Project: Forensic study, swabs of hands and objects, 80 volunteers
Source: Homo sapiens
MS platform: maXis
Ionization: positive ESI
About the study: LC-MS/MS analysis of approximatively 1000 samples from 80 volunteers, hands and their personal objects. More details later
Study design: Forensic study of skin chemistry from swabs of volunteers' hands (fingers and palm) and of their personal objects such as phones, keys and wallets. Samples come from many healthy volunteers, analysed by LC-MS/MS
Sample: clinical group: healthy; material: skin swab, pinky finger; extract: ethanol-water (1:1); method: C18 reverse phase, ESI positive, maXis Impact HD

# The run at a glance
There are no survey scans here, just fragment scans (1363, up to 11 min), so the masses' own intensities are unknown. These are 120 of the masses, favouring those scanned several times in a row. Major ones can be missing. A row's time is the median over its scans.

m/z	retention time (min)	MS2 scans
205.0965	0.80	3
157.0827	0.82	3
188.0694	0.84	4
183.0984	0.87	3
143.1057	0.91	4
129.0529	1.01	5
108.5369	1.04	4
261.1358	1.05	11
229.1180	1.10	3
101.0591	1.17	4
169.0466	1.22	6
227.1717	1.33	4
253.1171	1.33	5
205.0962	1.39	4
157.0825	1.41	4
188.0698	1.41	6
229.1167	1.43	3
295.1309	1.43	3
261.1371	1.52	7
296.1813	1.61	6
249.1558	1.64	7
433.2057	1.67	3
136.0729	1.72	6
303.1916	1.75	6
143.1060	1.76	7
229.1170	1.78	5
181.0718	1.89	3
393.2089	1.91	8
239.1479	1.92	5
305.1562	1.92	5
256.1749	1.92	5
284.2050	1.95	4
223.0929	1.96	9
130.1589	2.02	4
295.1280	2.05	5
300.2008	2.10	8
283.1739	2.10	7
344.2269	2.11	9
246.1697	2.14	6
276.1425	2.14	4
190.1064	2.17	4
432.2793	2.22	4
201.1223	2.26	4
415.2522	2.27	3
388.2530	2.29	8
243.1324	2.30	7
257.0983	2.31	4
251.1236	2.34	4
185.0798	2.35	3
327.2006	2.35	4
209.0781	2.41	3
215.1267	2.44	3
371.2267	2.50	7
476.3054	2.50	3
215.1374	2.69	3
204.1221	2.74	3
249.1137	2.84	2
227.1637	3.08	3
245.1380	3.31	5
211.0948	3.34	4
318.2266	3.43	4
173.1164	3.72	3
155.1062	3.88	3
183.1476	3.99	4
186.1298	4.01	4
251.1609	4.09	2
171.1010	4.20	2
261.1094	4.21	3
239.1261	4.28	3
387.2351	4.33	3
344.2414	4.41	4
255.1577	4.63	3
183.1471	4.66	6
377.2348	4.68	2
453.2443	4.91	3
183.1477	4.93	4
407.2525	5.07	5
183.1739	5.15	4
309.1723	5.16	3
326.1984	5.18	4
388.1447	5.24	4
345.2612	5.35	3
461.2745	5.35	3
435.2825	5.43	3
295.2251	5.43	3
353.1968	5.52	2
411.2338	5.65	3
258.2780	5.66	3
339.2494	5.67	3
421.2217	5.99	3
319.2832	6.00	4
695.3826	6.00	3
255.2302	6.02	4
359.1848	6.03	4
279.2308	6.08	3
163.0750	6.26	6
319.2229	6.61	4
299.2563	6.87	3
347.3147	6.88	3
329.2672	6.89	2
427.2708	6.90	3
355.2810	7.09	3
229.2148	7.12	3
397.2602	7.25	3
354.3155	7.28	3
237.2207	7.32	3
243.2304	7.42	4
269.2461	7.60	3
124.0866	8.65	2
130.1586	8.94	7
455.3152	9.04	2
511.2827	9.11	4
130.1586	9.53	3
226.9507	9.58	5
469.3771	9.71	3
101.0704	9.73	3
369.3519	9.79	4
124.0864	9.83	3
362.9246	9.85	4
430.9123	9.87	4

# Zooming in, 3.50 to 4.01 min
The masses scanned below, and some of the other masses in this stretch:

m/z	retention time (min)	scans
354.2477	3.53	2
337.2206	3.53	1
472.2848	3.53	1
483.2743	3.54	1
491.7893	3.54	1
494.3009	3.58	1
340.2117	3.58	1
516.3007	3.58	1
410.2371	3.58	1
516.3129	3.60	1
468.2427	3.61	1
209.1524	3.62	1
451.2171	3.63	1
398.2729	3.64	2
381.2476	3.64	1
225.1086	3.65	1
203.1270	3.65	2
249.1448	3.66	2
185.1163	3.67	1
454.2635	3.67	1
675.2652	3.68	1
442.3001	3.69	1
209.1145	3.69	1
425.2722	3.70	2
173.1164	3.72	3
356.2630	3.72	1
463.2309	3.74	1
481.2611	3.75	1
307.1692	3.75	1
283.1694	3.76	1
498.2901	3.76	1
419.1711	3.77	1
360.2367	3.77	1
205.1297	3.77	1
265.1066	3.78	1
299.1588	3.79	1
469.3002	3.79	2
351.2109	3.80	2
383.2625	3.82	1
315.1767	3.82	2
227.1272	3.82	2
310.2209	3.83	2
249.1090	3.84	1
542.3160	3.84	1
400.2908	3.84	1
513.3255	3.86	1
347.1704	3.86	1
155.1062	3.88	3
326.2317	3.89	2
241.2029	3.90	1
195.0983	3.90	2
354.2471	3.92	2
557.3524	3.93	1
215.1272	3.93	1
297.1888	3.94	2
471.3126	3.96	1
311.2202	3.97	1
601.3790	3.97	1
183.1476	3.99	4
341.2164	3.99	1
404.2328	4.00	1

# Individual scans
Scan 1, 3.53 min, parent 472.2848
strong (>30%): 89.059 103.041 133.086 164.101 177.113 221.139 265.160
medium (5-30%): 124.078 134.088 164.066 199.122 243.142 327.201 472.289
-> By mass alone: 89.059 C4H9O2+. Often a marker: 89.059 (polyethylene glycol unit); isomers are possible.

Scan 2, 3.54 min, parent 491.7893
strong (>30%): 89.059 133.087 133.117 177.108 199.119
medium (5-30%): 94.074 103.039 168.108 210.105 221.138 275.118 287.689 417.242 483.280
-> By mass alone: 103.039 C4H7O3+, 89.059 C4H9O2+. Often a marker: 89.059 (polyethylene glycol unit); isomers are possible.

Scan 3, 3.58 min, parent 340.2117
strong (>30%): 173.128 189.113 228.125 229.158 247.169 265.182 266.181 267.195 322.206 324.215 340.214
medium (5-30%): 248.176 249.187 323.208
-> Unknown.

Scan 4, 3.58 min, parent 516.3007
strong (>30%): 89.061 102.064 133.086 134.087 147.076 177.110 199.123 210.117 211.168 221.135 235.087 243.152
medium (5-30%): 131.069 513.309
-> Ion formula probably C22H46NO12+. The call may need more than this one scan. Much of the strong signal is not assigned to this ion.

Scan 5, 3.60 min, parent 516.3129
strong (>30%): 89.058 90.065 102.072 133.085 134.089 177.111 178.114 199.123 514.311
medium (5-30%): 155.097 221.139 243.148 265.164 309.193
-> By mass alone: 89.058 C4H9O2+. Often a marker: 89.058 (polyethylene glycol unit); isomers are possible.

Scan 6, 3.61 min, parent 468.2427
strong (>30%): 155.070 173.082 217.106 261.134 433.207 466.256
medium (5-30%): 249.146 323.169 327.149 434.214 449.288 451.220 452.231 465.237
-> Mass differences fit H2O + NH3 to 433.207. By mass alone: 155.070 C8H11O3+.

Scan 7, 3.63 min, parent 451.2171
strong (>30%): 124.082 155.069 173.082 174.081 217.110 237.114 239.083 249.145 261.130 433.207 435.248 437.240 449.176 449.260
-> Ion formula probably C20H35O11+. This scan alone may not settle the call. Much of the strong signal is not assigned to this ion.

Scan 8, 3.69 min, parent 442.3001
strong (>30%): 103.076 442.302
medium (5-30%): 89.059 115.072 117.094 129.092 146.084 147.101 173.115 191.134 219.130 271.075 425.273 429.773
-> Ion formula probably C20H44NO9+. This ion alone may not settle the call.

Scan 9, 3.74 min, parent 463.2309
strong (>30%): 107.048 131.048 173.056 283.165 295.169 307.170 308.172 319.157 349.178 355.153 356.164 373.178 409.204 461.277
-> Ion formula probably C25H35O8+. This scan alone may not settle the call. Much of the strong signal is not assigned to this ion.

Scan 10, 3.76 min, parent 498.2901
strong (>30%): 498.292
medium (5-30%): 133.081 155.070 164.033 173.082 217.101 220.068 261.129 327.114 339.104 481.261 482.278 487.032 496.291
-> Ion formula probably C23H40N5O7+. The call may need more than this one scan. Confidence 0.67.
Peak formulas, by exact mass: 155.070 C8H11O3+; 173.082 C9H9N4+; 217.101 C17H13+; 220.068 C5H10N5O5+; 327.114 C12H17N5O6+•; 339.104 C14H17N3O7+•; 481.261 C23H37N4O7+ (NH3 lost); 498.292 C23H40N5O7+ (precursor)

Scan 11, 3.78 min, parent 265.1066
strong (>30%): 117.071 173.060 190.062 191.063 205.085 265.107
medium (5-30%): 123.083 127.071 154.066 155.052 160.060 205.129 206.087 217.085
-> Composition C14H17O5+; not identified further.

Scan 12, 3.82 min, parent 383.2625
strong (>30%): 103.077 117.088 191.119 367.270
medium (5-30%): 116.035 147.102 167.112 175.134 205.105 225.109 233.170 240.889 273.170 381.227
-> Ion formula probably C18H39O8+. This scan alone may not settle the call. Much of the strong signal is not assigned to this ion.

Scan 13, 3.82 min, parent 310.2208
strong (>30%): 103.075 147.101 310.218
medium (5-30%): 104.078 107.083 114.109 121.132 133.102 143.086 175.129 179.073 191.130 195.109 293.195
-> Mass differences fit NH3 to 293.195. By mass alone: 133.102 C10H13+.

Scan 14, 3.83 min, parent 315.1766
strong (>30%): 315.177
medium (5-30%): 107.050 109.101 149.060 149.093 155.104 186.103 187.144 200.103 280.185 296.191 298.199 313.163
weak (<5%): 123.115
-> By mass alone: 109.101 C8H13+.

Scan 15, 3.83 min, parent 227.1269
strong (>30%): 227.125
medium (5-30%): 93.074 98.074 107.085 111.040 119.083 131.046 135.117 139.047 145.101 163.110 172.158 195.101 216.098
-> Composition C12H19O4+; not identified further.

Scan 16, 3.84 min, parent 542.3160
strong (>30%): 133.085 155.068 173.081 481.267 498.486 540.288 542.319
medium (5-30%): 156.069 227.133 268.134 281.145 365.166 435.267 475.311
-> Ion formula probably C24H48NO12+. This scan alone may not settle the call.

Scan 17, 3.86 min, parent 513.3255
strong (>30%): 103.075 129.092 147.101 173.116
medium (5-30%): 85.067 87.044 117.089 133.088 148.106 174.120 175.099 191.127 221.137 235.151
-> Ion formula probably C24H49O11+.

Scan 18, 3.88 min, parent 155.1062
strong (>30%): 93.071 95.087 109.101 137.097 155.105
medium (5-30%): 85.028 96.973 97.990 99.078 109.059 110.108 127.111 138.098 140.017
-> Composition C9H15O2+; not identified further. This scan alone may not settle the call.

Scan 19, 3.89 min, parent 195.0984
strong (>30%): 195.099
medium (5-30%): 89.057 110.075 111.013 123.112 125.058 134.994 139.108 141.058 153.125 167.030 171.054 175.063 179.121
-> Composition C9H16NaO3+; not identified further. This ion alone may not settle the call.

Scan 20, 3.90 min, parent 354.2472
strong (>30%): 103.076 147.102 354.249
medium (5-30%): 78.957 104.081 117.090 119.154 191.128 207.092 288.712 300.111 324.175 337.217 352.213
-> Formula candidates: C16H36NO7+ 0.34. By mass alone: 147.102 C7H15O3+, 103.076 C5H11O2+.

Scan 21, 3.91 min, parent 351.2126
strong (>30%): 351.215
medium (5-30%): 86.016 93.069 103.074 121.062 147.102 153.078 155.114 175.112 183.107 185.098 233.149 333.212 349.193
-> Ion formula probably C18H32NaO5+. This ion alone may not settle the call.

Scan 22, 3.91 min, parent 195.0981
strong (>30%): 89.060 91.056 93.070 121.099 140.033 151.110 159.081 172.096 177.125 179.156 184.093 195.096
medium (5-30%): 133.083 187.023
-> Composition C9H16NaO3+; not identified further. This ion alone may not settle the call.

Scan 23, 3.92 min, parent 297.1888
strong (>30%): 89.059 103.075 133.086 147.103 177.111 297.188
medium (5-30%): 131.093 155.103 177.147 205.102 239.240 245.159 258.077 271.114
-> C13H29O7+; most likely C13H28O7 as [M+H]+. No structure assigned.

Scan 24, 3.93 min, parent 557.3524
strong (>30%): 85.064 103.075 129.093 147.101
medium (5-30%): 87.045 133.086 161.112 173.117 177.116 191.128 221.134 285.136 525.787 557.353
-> Ion formula probably C26H53O12+. Confidence 0.80.
Peak formulas, by exact mass: 85.064 C5H9O+; 87.045 C4H7O2+; 103.075 C5H11O2+; 133.086 C6H13O3+; 147.101 C7H15O3+; 173.117 C9H17O3+; 191.128 C9H19O4+; 557.353 C26H53O12+ (precursor)
Candidates for C26H52O12 [M+H]+, with the chance of each: C=CCOCCOCCOCCOCCOCCOCCOCCOCCOCCOCCOCCOC: 0.06; COCCOCCOCCOCCOCCOCCOCCOCCOCCOCCC(=O)OC(C)(C)C: 0.05; other: 0.89

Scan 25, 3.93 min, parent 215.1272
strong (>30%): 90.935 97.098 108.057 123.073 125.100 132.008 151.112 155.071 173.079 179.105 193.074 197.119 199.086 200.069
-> Composition C11H19O4+; not identified further. This scan alone may not settle the call. Much of the strong signal is not assigned to this ion.

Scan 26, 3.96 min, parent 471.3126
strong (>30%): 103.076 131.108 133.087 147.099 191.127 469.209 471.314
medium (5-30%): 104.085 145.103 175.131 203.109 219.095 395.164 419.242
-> Ion formula probably C22H47O10+. This scan alone may not settle the call. Much of the strong signal is not assigned to this ion.

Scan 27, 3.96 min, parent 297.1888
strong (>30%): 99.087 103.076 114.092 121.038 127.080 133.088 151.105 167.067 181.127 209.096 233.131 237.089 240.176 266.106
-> Ion formula probably C13H29O7+. This scan alone may not settle the call. Much of the strong signal is not assigned to this ion.

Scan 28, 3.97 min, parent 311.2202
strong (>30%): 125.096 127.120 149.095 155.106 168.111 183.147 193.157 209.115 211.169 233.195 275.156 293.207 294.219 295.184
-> By mass alone: 125.096 C8H13O+.

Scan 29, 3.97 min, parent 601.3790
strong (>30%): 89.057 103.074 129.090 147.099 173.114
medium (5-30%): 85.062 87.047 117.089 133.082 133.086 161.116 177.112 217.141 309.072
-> Ion formula probably C28H57O13+. Much of the strong signal is not assigned to this ion.

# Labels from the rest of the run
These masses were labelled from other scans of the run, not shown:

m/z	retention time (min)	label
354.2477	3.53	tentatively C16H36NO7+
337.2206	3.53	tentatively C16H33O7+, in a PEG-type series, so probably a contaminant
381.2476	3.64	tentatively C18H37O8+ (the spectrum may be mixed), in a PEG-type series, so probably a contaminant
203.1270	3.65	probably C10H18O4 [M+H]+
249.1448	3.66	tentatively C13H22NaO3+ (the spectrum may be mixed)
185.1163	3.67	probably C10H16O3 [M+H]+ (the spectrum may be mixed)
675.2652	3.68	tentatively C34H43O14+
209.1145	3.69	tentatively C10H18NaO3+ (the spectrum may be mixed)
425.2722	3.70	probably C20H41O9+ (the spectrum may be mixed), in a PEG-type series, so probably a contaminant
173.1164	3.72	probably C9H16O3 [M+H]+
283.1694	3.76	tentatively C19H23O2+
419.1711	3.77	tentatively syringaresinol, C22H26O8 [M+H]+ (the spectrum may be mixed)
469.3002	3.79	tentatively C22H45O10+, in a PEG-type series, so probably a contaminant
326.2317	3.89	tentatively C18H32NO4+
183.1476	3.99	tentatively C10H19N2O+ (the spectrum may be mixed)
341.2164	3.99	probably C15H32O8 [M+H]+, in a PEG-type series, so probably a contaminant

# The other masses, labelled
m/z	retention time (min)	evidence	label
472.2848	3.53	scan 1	unknown
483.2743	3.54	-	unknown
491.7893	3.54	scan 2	unknown
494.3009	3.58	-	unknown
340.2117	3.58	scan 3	unknown
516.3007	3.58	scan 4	tentatively C22H46NO12+ (the spectrum may be mixed)
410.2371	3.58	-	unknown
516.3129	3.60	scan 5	unknown
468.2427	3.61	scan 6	unknown
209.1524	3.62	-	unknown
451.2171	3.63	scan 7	tentatively C20H35O11+ (the spectrum may be mixed)
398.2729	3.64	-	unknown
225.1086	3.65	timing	probably [M+Na]+ of the molecule that gives 203.1270 (C10H18O4)
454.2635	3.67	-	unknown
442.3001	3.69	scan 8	tentatively C20H44NO9+
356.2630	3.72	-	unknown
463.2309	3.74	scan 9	tentatively C25H35O8+ (the spectrum may be mixed)
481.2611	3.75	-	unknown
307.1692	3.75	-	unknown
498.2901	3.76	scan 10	tentatively C23H40N5O7+
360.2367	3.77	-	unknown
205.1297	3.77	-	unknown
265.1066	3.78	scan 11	probably C14H17O5+
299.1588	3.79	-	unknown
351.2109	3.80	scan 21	tentatively C18H32NaO5+
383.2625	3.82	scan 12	tentatively C18H39O8+ (the spectrum may be mixed)
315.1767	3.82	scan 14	unknown
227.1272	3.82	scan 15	probably C12H19O4+
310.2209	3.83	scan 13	unknown
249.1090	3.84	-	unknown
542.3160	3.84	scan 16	tentatively C24H48NO12+
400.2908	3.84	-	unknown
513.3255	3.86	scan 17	tentatively C24H49O11+, in a PEG-type series, so probably a contaminant
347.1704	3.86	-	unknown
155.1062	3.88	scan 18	probably C9H15O2+
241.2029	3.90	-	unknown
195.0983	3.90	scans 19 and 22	probably C9H16NaO3+
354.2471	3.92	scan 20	unknown
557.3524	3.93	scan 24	tentatively C26H53O12+, in a PEG-type series, so probably a contaminant
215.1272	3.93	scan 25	probably C11H19O4+ (the spectrum may be mixed)
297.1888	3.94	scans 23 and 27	probably C13H28O7 [M+H]+, in a PEG-type series, so probably a contaminant
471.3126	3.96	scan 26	tentatively C22H47O10+ (the spectrum may be mixed)
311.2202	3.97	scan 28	unknown
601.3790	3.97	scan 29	tentatively C28H57O13+ (the spectrum may be mixed), in a PEG-type series, so probably a contaminant
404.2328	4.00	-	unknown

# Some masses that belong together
- At 3.65 min, 2 masses probably come from one molecule, C10H18O4: 203.1270 [M+H]+ and 225.1086 [M+Na]+.